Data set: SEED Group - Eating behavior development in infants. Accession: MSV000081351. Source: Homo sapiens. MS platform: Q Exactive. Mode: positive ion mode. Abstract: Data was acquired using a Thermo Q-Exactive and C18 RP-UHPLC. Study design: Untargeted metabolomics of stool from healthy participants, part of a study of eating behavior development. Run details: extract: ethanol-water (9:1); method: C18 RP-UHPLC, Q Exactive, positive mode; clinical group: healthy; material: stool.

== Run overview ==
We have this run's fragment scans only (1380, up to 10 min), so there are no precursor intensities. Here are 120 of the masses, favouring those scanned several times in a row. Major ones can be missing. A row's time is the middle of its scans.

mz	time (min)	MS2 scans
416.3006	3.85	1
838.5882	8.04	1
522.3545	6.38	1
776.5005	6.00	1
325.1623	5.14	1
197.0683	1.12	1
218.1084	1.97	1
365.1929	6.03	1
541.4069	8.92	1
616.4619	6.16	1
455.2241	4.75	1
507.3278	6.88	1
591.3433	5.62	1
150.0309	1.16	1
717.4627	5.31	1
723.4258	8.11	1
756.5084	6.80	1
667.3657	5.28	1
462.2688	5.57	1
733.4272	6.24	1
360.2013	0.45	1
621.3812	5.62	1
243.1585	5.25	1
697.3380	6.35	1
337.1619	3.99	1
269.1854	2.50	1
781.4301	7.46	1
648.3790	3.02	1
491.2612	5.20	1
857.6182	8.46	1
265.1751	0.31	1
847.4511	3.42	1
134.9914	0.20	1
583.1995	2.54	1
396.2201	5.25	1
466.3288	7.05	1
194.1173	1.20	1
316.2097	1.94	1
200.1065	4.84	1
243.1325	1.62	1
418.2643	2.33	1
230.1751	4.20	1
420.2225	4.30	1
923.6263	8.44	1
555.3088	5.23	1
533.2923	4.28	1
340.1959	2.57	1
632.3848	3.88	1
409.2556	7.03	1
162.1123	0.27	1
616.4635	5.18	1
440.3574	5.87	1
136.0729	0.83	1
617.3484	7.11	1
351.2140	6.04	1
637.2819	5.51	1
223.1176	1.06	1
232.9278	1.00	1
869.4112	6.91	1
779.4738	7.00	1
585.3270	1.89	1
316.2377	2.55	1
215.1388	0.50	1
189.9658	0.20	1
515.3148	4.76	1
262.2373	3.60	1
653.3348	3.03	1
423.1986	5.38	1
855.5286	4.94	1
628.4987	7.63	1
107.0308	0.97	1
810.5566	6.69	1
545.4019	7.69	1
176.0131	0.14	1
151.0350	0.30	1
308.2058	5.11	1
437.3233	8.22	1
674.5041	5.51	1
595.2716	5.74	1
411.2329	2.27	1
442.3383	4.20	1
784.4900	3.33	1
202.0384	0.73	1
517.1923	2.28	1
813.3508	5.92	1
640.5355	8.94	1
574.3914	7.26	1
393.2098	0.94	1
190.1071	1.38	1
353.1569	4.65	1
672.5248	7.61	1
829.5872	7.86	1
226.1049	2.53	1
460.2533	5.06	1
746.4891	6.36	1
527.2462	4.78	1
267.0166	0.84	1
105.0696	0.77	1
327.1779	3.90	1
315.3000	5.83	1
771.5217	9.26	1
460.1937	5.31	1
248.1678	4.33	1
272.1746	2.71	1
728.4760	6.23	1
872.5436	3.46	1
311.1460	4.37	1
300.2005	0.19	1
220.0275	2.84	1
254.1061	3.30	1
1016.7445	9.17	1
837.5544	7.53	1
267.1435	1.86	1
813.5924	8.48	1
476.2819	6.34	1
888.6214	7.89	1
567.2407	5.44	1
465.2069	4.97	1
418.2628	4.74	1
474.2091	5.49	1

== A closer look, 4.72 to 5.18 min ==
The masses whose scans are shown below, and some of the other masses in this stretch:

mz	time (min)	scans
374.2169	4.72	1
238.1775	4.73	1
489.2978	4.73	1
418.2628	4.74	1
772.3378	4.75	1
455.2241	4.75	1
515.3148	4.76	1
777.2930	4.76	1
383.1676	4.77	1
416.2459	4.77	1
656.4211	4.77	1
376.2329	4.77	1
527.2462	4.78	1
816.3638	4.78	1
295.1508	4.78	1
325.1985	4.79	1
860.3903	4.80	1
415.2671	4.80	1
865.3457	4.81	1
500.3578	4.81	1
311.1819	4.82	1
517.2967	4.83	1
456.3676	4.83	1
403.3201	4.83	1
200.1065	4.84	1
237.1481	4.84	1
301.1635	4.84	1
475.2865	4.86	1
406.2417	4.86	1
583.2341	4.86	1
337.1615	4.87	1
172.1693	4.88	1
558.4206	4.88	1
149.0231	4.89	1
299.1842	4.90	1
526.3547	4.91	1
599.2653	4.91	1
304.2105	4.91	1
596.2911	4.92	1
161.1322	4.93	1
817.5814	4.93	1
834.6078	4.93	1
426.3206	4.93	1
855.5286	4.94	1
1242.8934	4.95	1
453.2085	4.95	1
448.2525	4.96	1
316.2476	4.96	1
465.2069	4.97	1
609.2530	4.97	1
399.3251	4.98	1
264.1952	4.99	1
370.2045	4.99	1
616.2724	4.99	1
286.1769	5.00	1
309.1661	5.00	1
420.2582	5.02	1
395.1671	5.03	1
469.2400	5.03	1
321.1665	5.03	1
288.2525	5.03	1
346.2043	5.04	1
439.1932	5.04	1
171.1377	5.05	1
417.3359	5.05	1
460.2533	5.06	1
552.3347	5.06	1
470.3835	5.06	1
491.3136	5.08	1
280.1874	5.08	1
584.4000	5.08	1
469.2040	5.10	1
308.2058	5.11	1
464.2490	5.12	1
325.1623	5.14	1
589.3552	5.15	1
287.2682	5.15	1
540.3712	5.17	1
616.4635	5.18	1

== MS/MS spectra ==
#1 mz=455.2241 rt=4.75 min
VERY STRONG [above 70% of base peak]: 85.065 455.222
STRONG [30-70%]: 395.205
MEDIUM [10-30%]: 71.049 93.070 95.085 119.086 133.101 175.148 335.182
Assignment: Mass differences fit C2H4O2 to 395.205. Low-mass fragments fit 119.086 C9H11+, 95.085 C7H11+, 93.070 C7H9+, 85.065 C5H9O+, 71.049 C4H7O+. Formula candidates: C27H35O4S+, score 0.24.

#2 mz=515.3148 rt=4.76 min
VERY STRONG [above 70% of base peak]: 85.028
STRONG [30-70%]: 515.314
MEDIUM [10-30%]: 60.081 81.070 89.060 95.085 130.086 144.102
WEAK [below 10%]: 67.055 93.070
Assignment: Formula candidates: C26H47N2O6S+, score 0.64. Under C26H47N2O6S+: assigned ions: 144.102 C7H14NO2+, 130.086 C6H12NO2+, 95.085 C7H11+, 93.070 C7H9+, 85.028 C4H5O2+, 81.070 C6H9+, 67.055 C5H7+, 60.081 C3H10N+.

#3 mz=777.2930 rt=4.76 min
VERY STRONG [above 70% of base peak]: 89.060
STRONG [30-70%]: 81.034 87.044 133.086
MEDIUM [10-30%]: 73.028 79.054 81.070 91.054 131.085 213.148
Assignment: Tentative composition C36H50NaO17+. Another ion of the same compound would help confirm this.
Annotated peaks:
  213.148 C12H21O3+
  131.085 C10H11+
  91.054 C7H7+
  89.060 C4H9O2+
  87.044 C4H7O2+
  81.070 C6H9+
  81.034 C5H5O+
  79.054 C6H7+
  73.028 C3H5O2+

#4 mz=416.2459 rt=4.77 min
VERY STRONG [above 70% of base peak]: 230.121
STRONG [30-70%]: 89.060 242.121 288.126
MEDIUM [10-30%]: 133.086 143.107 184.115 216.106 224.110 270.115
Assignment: Tentative composition C21H38NO5S+. A better scan would help confirm this.
Annotated peaks:
  288.126 C13H22NO4S+
  270.115 C13H20NO3S+
  242.121 C12H20NO2S+
  230.121 C11H20NO2S+
  224.110 C12H18NOS+
  216.106 C10H18NO2S+
  184.115 C10H18NS+
  143.107 C8H15O2+

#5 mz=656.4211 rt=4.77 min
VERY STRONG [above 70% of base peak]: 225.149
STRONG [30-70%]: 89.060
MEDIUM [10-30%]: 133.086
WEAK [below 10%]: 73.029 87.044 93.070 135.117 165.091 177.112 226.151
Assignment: Likely formula C31H58O13 ([M+NH4]+, ion C31H62NO13+).
Annotated peaks:
  225.149 C13H21O3+
  177.112 C8H17O4+
  165.091 C10H13O2+
  135.117 C10H15+
  93.070 C7H9+
  89.060 C4H9O2+
  87.044 C4H7O2+
  73.029 C3H5O2+

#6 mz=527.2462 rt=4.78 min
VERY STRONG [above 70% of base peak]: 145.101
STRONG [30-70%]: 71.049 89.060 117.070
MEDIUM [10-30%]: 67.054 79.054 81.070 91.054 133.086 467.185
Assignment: Low-mass fragments fit 145.101 C11H13+, 117.070 C9H9+, 91.054 C7H7+, 89.060 C4H9O2+, 81.070 C6H9+, 79.054 C6H7+, 71.049 C4H7O+, 67.054 C5H7+. Possible markers: 91.054 (benzyl or tropylium), 89.060 (polyethylene glycol unit). Formula candidates: C24H40NaO11+, score 0.39; C26H39O11+, score 0.14.

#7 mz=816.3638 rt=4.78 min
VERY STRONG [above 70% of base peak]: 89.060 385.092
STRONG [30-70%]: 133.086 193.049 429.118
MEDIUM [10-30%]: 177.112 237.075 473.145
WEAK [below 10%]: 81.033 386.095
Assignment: Likely formula C38H54O18 ([M+NH4]+, ion C38H58NO18+).
Annotated peaks:
  429.118 C22H21O9+
  385.092 C20H17O8+
  237.075 C12H13O5+
  193.049 C10H9O4+
  177.112 C8H17O4+
  89.060 C4H9O2+
  81.033 C5H5O+

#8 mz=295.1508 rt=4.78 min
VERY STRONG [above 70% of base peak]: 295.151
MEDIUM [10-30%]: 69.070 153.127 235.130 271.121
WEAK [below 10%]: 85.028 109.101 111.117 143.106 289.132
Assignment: Likely formula C14H24O5 ([M+Na]+, ion C14H24NaO5+).
Annotated peaks:
  295.151 precursor
  235.130 C12H20NaO3+ loss of C2H4O2
  153.127 C10H17O+
  143.106 C8H15O2+
  111.117 C8H15+
  109.101 C8H13+
  85.028 C4H5O2+
  69.070 C5H9+

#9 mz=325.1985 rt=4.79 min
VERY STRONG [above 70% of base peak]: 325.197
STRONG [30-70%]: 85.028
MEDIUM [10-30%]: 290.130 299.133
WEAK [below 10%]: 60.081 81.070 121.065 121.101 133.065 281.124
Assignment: Likely formula C16H30O5 ([M+Na]+, ion C16H30NaO5+). A better scan would help confirm this.
Annotated peaks:
  325.197 precursor
  133.065 C9H9O+
  121.101 C9H13+
  121.065 C8H9O+
  85.028 C4H5O2+
  81.070 C6H9+

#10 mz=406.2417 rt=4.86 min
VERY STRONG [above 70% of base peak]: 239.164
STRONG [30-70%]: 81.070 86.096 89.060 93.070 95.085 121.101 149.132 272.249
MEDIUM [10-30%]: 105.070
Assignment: Composition C19H36NO8+; not identified further.
Annotated peaks:
  239.164 C14H23O3+
  149.132 C11H17+
  121.101 C9H13+
  105.070 C8H9+
  95.085 C7H11+
  93.070 C7H9+
  89.060 C4H9O2+
  81.070 C6H9+

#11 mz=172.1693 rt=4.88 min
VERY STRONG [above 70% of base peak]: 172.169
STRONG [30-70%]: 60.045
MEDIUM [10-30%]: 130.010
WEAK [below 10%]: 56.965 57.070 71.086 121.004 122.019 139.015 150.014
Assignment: Likely formula C10H21NO ([M+H]+, ion C10H22NO+). Class: Carboxylic acids and derivatives.
Chance of each structure for C10H21NO [M+H]+:
  N-octylacetamide, CCCCCCCCNC(C)=O, p=0.18
  N-(6-methylheptyl)acetamide, CC(=O)NCCCCCC(C)C, p=0.04
  CCC(C)CCCCNC(C)=O (in silico), p=0.03
  other, p=0.75
Annotated peaks:
  172.169 precursor
  71.086 C5H11+
  60.045 C2H6NO+
  57.070 C4H9+

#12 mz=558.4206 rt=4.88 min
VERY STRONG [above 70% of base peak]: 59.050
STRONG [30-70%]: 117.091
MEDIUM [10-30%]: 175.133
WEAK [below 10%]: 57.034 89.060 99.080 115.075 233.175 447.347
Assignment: [M+NH4]+ of C27H56O10: PPG (9), CC(O)COC(C)COC(C)COC(C)COC(C)COC(C)COC(C)COC(C)COC(C)CO.
Chance of each structure for C27H56O10 [M+NH4]+:
  PPG (9), CC(O)COC(C)COC(C)COC(C)COC(C)COC(C)COC(C)COC(C)COC(C)CO, p=0.97
  other, p=0.03
Annotated peaks:
  233.175 C12H25O4+
  175.133 C9H19O3+
  117.091 C6H13O2+
  115.075 C6H11O2+
  59.050 C3H7O+
  57.034 C3H5O+

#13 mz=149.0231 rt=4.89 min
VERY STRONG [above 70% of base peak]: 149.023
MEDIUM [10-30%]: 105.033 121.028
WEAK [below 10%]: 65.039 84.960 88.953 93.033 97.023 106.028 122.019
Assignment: Composition C8H5O3+; not identified further.
Annotated peaks:
  149.023 precursor
  121.028 C7H5O2+ loss of CO
  105.033 C7H5O+ loss of CO2
  93.033 C6H5O+ loss of C2O2
  65.039 C5H5+ loss of C3O3

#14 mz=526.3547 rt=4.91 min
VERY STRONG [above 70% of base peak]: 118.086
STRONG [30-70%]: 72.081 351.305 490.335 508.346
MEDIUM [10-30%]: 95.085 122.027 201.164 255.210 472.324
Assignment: Likely formula C29H51NO5S ([M+H]+, ion C29H52NO5S+). Class: Steroids and steroid derivatives.
Annotated peaks:
  508.346 C29H50NO4S+ loss of H2O
  490.335 C29H48NO3S+ loss of 2 H2O
  472.324 C29H46NO2S+ loss of 3 H2O
  351.305 C26H39+
  255.210 C19H27+
  201.164 C15H21+
  122.027 C3H8NO2S+
  118.086 C5H12NO2+
  95.085 C7H11+
  72.081 C4H10N+

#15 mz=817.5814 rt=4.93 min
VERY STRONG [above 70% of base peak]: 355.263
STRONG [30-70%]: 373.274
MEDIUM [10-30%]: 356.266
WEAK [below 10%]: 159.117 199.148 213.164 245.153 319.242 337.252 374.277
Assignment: Composition C48H81O10+; not identified further.
Annotated peaks:
  373.274 C24H37O3+
  355.263 C24H35O2+
  337.252 C24H33O+
  319.242 C24H31+
  245.153 C16H21O2+
  213.164 C16H21+

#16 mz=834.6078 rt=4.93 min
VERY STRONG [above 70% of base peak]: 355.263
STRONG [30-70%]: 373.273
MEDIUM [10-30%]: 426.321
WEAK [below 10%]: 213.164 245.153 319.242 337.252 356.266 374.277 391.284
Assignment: Composition C48H84NO10+; not identified further.
Annotated peaks:
  426.321 C24H44NO5+
  373.273 C24H37O3+
  355.263 C24H35O2+
  337.252 C24H33O+

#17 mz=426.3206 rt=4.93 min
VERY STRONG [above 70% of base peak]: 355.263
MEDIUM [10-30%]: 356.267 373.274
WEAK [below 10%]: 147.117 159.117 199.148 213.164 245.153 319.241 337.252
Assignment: Putatively cholic acid (C24H40O5, [M+NH4]+): CC(CCC(=O)O)C1CCC2C3C(O)CC4CC(O)CCC4(C)C3CC(O)C12C.
Annotated peaks:
  373.274 C24H37O3+ loss of 2 H2O + NH3
  355.263 C24H35O2+
  337.252 C24H33O+
  213.164 C16H21+
  199.148 C15H19+
  159.117 C12H15+
  147.117 C11H15+

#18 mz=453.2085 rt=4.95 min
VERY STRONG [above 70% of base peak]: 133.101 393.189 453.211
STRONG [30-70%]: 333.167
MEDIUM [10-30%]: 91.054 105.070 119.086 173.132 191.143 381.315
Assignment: Likely formula C21H34O9 ([M+Na]+, ion C21H34NaO9+).
Annotated peaks:
  453.211 precursor
  393.189 C19H30NaO7+ loss of C2H4O2
  333.167 C17H26NaO5+
  191.143 C13H19O+
  173.132 C13H17+
  119.086 C9H11+
  105.070 C8H9+
  91.054 C7H7+

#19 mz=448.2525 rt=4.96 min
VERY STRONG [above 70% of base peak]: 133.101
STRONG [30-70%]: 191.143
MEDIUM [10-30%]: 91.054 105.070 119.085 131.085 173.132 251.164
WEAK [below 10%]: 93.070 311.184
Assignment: Comes out with scan 18, and together they fit one molecule, C21H34O9, as [M+Na]+ there and [M+NH4]+ here. So this ion is probably C21H38NO9+.
Annotated peaks:
  311.184 C17H27O5+
  251.164 C15H23O3+
  191.143 C13H19O+
  173.132 C13H17+
  131.085 C10H11+
  119.085 C9H11+
  105.070 C8H9+
  93.070 C7H9+
  91.054 C7H7+

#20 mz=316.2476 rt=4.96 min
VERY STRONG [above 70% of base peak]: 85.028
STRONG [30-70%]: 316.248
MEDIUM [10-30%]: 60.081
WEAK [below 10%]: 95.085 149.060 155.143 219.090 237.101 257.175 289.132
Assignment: Level 3: CAR 10:0 | C17H33NO4 | [M+H]+.
Annotated peaks:
  316.248 precursor
  257.175 C14H25O4+ loss of C3H9N
  155.143 C10H19O+
  149.060 C9H9O2+
  95.085 C7H11+
  85.028 C4H5O2+
  60.081 C3H10N+

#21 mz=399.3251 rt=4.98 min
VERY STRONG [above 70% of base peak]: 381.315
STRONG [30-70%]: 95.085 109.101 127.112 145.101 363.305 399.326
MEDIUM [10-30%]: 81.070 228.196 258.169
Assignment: Composition C27H43O2+; not identified further.
Annotated peaks:
  399.326 precursor
  381.315 C27H41O+ loss of H2O
  363.305 C27H39+ loss of 2 H2O
  145.101 C11H13+
  127.112 C8H15O+
  109.101 C8H13+
  95.085 C7H11+
  81.070 C6H9+

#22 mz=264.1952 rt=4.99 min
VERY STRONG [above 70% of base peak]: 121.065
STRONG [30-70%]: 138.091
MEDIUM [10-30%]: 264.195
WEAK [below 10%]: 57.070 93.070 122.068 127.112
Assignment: [M+H]+ of C16H25NO2; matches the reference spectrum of CCCCCCCC(=O)NCCc1ccc(O)cc1.
Annotated peaks:
  264.195 precursor
  138.091 C8H12NO+
  127.112 C8H15O+
  121.065 C8H9O+
  93.070 C7H9+
  57.070 C4H9+ from *CCCC

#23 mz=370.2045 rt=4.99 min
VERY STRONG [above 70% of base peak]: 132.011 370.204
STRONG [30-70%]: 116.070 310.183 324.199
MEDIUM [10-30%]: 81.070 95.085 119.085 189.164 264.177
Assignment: Likely formula C19H31NO4S ([M+H]+, ion C19H32NO4S+).
Annotated peaks:
  370.204 precursor
  324.199 C18H30NO2S+ loss of CH2O2
  310.183 C17H28NO2S+ loss of C2H4O2
  264.177 C16H26NS+
  189.164 C14H21+
  132.011 C4H6NO2S+
  119.085 C9H11+
  116.070 C5H10NO2+
  95.085 C7H11+
  81.070 C6H9+

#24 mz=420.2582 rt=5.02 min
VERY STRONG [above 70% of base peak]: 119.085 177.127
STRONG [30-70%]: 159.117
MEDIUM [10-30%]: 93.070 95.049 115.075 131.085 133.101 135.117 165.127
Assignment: Likely formula C20H34O8 ([M+NH4]+, ion C20H38NO8+).
Annotated peaks:
  177.127 C12H17O+
  165.127 C11H17O+
  159.117 C12H15+
  135.117 C10H15+
  131.085 C10H11+
  119.085 C9H11+
  115.075 C6H11O2+
  95.049 C6H7O+
  93.070 C7H9+

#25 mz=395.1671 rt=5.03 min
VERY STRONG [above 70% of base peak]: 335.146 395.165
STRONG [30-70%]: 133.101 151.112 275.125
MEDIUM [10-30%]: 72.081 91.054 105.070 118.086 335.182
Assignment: Likely formula C18H28O8 ([M+Na]+, ion C18H28NaO8+).
Annotated peaks:
  395.165 precursor
  335.146 C16H24NaO6+ loss of C2H4O2
  275.125 C14H20NaO4+
  151.112 C10H15O+
  105.070 C8H9+
  91.054 C7H7+

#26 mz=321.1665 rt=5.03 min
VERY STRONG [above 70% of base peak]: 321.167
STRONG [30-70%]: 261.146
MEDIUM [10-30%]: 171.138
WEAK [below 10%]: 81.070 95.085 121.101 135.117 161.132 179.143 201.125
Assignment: Likely formula C16H26O5 ([M+Na]+, ion C16H26NaO5+).
Annotated peaks:
  321.167 precursor
  261.146 C14H22NaO3+ loss of C2H4O2
  201.125 C12H18NaO+
  179.143 C12H19O+
  171.138 C10H19O2+
  161.132 C12H17+
  135.117 C10H15+
  121.101 C9H13+
  95.085 C7H11+
  81.070 C6H9+

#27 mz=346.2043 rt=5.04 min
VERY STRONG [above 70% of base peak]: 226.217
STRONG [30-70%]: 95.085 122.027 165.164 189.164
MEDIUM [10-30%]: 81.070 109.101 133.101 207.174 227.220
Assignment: Composition C17H32NO4S+; not identified further.
Annotated peaks:
  226.217 C14H28NO+
  207.174 C14H23O+
  189.164 C14H21+
  165.164 C12H21+
  122.027 C3H8NO2S+
  109.101 C8H13+
  95.085 C7H11+
  81.070 C6H9+

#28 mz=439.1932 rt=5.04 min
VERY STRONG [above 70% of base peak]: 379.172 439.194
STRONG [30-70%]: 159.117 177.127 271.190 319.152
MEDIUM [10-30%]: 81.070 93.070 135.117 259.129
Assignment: Likely formula C20H32O9 ([M+Na]+, ion C20H32NaO9+). Class: Carboxylic acids and derivatives.
Annotated peaks:
  439.194 precursor
  379.172 C18H28NaO7+ loss of C2H4O2
  319.152 C16H24NaO5+
  271.190 C15H27O4+
  259.129 C14H20NaO3+
  177.127 C12H17O+
  159.117 C12H15+
  135.117 C10H15+
  93.070 C7H9+
  81.070 C6H9+

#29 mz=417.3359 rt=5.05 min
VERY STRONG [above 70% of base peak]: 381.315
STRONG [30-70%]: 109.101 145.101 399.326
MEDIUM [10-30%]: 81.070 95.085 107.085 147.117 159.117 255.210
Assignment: Composition C27H45O3+; not identified further.
Annotated peaks:
  399.326 C27H43O2+ loss of H2O
  381.315 C27H41O+ loss of 2 H2O
  255.210 C19H27+
  159.117 C12H15+
  147.117 C11H15+
  145.101 C11H13+
  109.101 C8H13+
  107.085 C8H11+
  95.085 C7H11+
  81.070 C6H9+

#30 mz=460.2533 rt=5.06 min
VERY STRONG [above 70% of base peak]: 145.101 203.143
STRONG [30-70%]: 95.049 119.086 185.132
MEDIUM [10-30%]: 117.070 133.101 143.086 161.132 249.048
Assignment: Composition C22H38NO9+; not identified further.
Annotated peaks:
  249.048 C8H11NO8+•
  203.143 C14H19O+
  185.132 C14H17+
  161.132 C12H17+
  145.101 C11H13+
  143.086 C11H11+
  119.086 C9H11+
  117.070 C9H9+
  95.049 C6H7O+

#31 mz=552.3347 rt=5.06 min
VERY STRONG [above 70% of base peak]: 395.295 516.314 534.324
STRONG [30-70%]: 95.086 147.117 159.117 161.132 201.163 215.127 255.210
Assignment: Composition C30H50NO6S+; not identified further.
Annotated peaks:
  534.324 C30H48NO5S+ loss of H2O
  516.314 C30H46NO4S+ loss of 2 H2O
  395.295 C27H39O2+
  255.210 C19H27+
  215.127 C11H19O4+
  201.163 C15H21+
  161.132 C12H17+
  159.117 C12H15+
  147.117 C11H15+
  95.086 C7H11+

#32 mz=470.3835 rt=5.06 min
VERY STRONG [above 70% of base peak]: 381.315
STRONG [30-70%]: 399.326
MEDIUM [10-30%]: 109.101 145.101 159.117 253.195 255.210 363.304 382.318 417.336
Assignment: Likely formula C27H48O5 ([M+NH4]+, ion C27H52NO5+).
Chance of each structure for C27H48O5 [M+NH4]+:
  5beta-Bufol, CC(CCCC(C)(O)CO)C1CCC2C3C(O)CC4CC(O)CCC4(C)C3CC(O)C12C, p=0.14
  5b-Cholestane-3a,7a,12a,24,25-pentol, CC(CCC(O)C(C)(C)O)C1CCC2C3C(O)CC4CC(O)CCC4(C)C3CC(O)C12C, p=0.08
  5b-Cholestane-3a,7a,12a,23R,25-pentol, CC(CC(O)CC(C)(C)O)C1CCC2C3C(O)CC4CC(O)CCC4(C)C3CC(O)C12C, p=0.05
  5beta-cholestane-3alpha,7alpha,12alpha,24,26-pentol, CC(CO)C(O)CCC(C)C1CCC2C3C(O)CC4CC(O)CCC4(C)C3CC(O)C12C, p=0.04
  other, p=0.69
Annotated peaks:
  417.336 C27H45O3+ loss of 2 H2O + NH3
  399.326 C27H43O2+
  381.315 C27H41O+
  255.210 C19H27+
  253.195 C19H25+
  159.117 C12H15+
  145.101 C11H13+
  109.101 C8H13+

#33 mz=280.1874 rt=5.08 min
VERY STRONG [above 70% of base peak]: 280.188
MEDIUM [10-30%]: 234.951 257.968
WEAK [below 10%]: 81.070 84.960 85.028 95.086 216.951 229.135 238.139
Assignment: Mass differences fit C3H6 to 238.139. Low-mass fragments fit 95.086 C7H11+, 85.028 C4H5O2+, 81.070 C6H9+.

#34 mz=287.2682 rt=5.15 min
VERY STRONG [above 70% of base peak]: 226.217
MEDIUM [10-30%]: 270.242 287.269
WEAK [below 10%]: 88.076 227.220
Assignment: Likely formula C16H34N2O2 ([M+H]+, ion C16H35N2O2+).
Chance of each structure for C16H34N2O2 [M+H]+:
  N-[2-(2-hydroxyethylamino)ethyl]dodecanamide, CCCCCCCCCCCC(=O)NCCNCCO, p=0.47
  N-(2-aminoethyl)-N-(2-hydroxyethyl)dodecanamide, CCCCCCCCCCCC(=O)N(CCN)CCO, p=0.05
  other, p=0.48
Annotated peaks:
  287.269 precursor
  270.242 C16H32NO2+ loss of NH3
  226.217 C14H28NO+ loss of C2H7NO

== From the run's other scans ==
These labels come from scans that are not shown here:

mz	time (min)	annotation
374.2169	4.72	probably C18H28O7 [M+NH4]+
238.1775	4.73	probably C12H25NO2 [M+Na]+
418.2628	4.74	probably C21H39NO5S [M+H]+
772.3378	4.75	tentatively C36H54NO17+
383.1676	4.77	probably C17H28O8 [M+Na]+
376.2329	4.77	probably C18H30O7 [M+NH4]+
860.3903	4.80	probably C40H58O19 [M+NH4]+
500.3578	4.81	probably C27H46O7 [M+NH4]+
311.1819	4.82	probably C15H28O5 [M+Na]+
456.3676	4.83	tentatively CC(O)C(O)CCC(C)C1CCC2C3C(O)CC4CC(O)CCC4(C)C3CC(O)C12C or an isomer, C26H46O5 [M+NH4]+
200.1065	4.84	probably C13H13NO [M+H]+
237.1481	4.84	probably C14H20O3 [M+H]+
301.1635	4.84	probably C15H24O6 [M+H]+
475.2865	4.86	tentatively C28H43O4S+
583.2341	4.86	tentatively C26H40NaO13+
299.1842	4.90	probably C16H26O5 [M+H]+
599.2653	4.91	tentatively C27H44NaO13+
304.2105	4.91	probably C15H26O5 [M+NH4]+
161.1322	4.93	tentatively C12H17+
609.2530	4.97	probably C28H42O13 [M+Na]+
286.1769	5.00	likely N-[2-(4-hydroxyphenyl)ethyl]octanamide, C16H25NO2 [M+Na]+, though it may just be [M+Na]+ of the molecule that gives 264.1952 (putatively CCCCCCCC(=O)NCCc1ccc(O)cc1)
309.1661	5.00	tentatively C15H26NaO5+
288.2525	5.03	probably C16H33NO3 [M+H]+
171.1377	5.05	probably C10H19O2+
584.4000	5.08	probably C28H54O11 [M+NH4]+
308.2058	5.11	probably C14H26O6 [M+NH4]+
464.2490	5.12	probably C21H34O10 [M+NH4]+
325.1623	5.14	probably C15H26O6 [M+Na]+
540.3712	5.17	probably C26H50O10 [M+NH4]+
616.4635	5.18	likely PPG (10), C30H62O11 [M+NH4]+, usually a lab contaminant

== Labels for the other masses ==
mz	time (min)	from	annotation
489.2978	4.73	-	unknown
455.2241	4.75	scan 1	unknown
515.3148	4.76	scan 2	unknown
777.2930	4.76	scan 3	tentatively C36H50NaO17+
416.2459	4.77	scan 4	tentatively C21H38NO5S+
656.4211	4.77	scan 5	probably C31H58O13 [M+NH4]+
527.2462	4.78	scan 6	unknown
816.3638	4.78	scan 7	probably C38H54O18 [M+NH4]+
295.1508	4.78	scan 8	probably C14H24O5 [M+Na]+
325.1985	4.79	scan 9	probably C16H30O5 [M+Na]+
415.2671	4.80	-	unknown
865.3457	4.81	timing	probably [M+Na]+ of the molecule that gives 860.3903 (C40H58O19)
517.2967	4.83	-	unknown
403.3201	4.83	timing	probably [M+H-2H2O]+ of the molecule that gives 456.3676 (C26H46O5)
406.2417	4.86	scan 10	C19H36NO8+
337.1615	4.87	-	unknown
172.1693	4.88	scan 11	probably C10H21NO [M+H]+
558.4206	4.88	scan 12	PPG (9), C27H56O10 [M+NH4]+, usually a lab contaminant
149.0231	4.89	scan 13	C8H5O3+
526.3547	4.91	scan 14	probably C29H51NO5S [M+H]+
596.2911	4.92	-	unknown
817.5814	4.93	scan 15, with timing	probably [2M+H]+ of the molecule that gives 426.3206 (putatively cholic acid)
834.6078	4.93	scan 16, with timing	probably [2M+NH4]+ of the molecule that gives 426.3206 (putatively cholic acid)
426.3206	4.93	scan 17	putatively cholic acid, C24H40O5 [M+NH4]+
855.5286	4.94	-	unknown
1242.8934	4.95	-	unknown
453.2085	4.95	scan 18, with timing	probably [M+Na]+ of the molecule that gives 448.2525 (C21H34O9)
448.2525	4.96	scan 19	probably C21H34O9 [M+NH4]+
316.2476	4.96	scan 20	CAR 10:0, C17H33NO4 [M+H]+
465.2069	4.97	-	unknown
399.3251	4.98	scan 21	C27H43O2+
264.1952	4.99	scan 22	putatively CCCCCCCC(=O)NCCc1ccc(O)cc1, C16H25NO2 [M+H]+
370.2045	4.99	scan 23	probably C19H31NO4S [M+H]+
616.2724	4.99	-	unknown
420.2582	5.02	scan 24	probably C20H34O8 [M+NH4]+
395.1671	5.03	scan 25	probably C18H28O8 [M+Na]+
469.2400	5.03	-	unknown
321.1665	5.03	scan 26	probably C16H26O5 [M+Na]+
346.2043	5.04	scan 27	C17H32NO4S+
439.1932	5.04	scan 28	probably C20H32O9 [M+Na]+
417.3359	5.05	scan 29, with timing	probably [M+H-2H2O]+ of the molecule that gives 470.3835 (C27H48O5)
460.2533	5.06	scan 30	C22H38NO9+
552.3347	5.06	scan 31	C30H50NO6S+
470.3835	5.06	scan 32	probably C27H48O5 [M+NH4]+
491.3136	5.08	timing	probably [M+K]+ of the molecule that gives 470.3835 (C27H48O5)
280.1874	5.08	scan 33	unknown
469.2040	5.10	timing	probably [M+Na]+ of the molecule that gives 464.2490 (C21H34O10)
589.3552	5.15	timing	probably [M+Na]+ of the molecule that gives 584.4000 (C28H54O11)
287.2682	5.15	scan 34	probably C16H34N2O2 [M+H]+

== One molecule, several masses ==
- At 4.80 min, 2 masses probably come from one molecule, C40H58O19: 860.3903 [M+NH4]+ and 865.3457 [M+Na]+.
- At 4.83 min, 2 masses probably come from one molecule, tentatively CC(O)C(O)CCC(C)C1CCC2C3C(O)CC4CC(O)CCC4(C)C3CC(O)C12C or an isomer (C26H46O5): 456.3676 [M+NH4]+ and 403.3201 [M+H-2H2O]+.
- At 4.93 min, 3 masses probably come from one molecule, putatively cholic acid (C24H40O5): 426.3206 [M+NH4]+, 817.5814 [2M+H]+ and 834.6078 [2M+NH4]+.
- At 4.96 min, 2 masses probably come from one molecule, C21H34O9: 448.2525 [M+NH4]+ and 453.2085 [M+Na]+.
- At 5.06 min, 3 masses probably come from one molecule, C27H48O5: 470.3835 [M+NH4]+, 491.3136 [M+K]+ and 417.3359 [M+H-2H2O]+.
- At 5.08 min, 2 masses probably come from one molecule, C28H54O11: 584.4000 [M+NH4]+ and 589.3552 [M+Na]+.
- At 5.12 min, 2 masses probably come from one molecule, C21H34O10: 464.2490 [M+NH4]+ and 469.2040 [M+Na]+.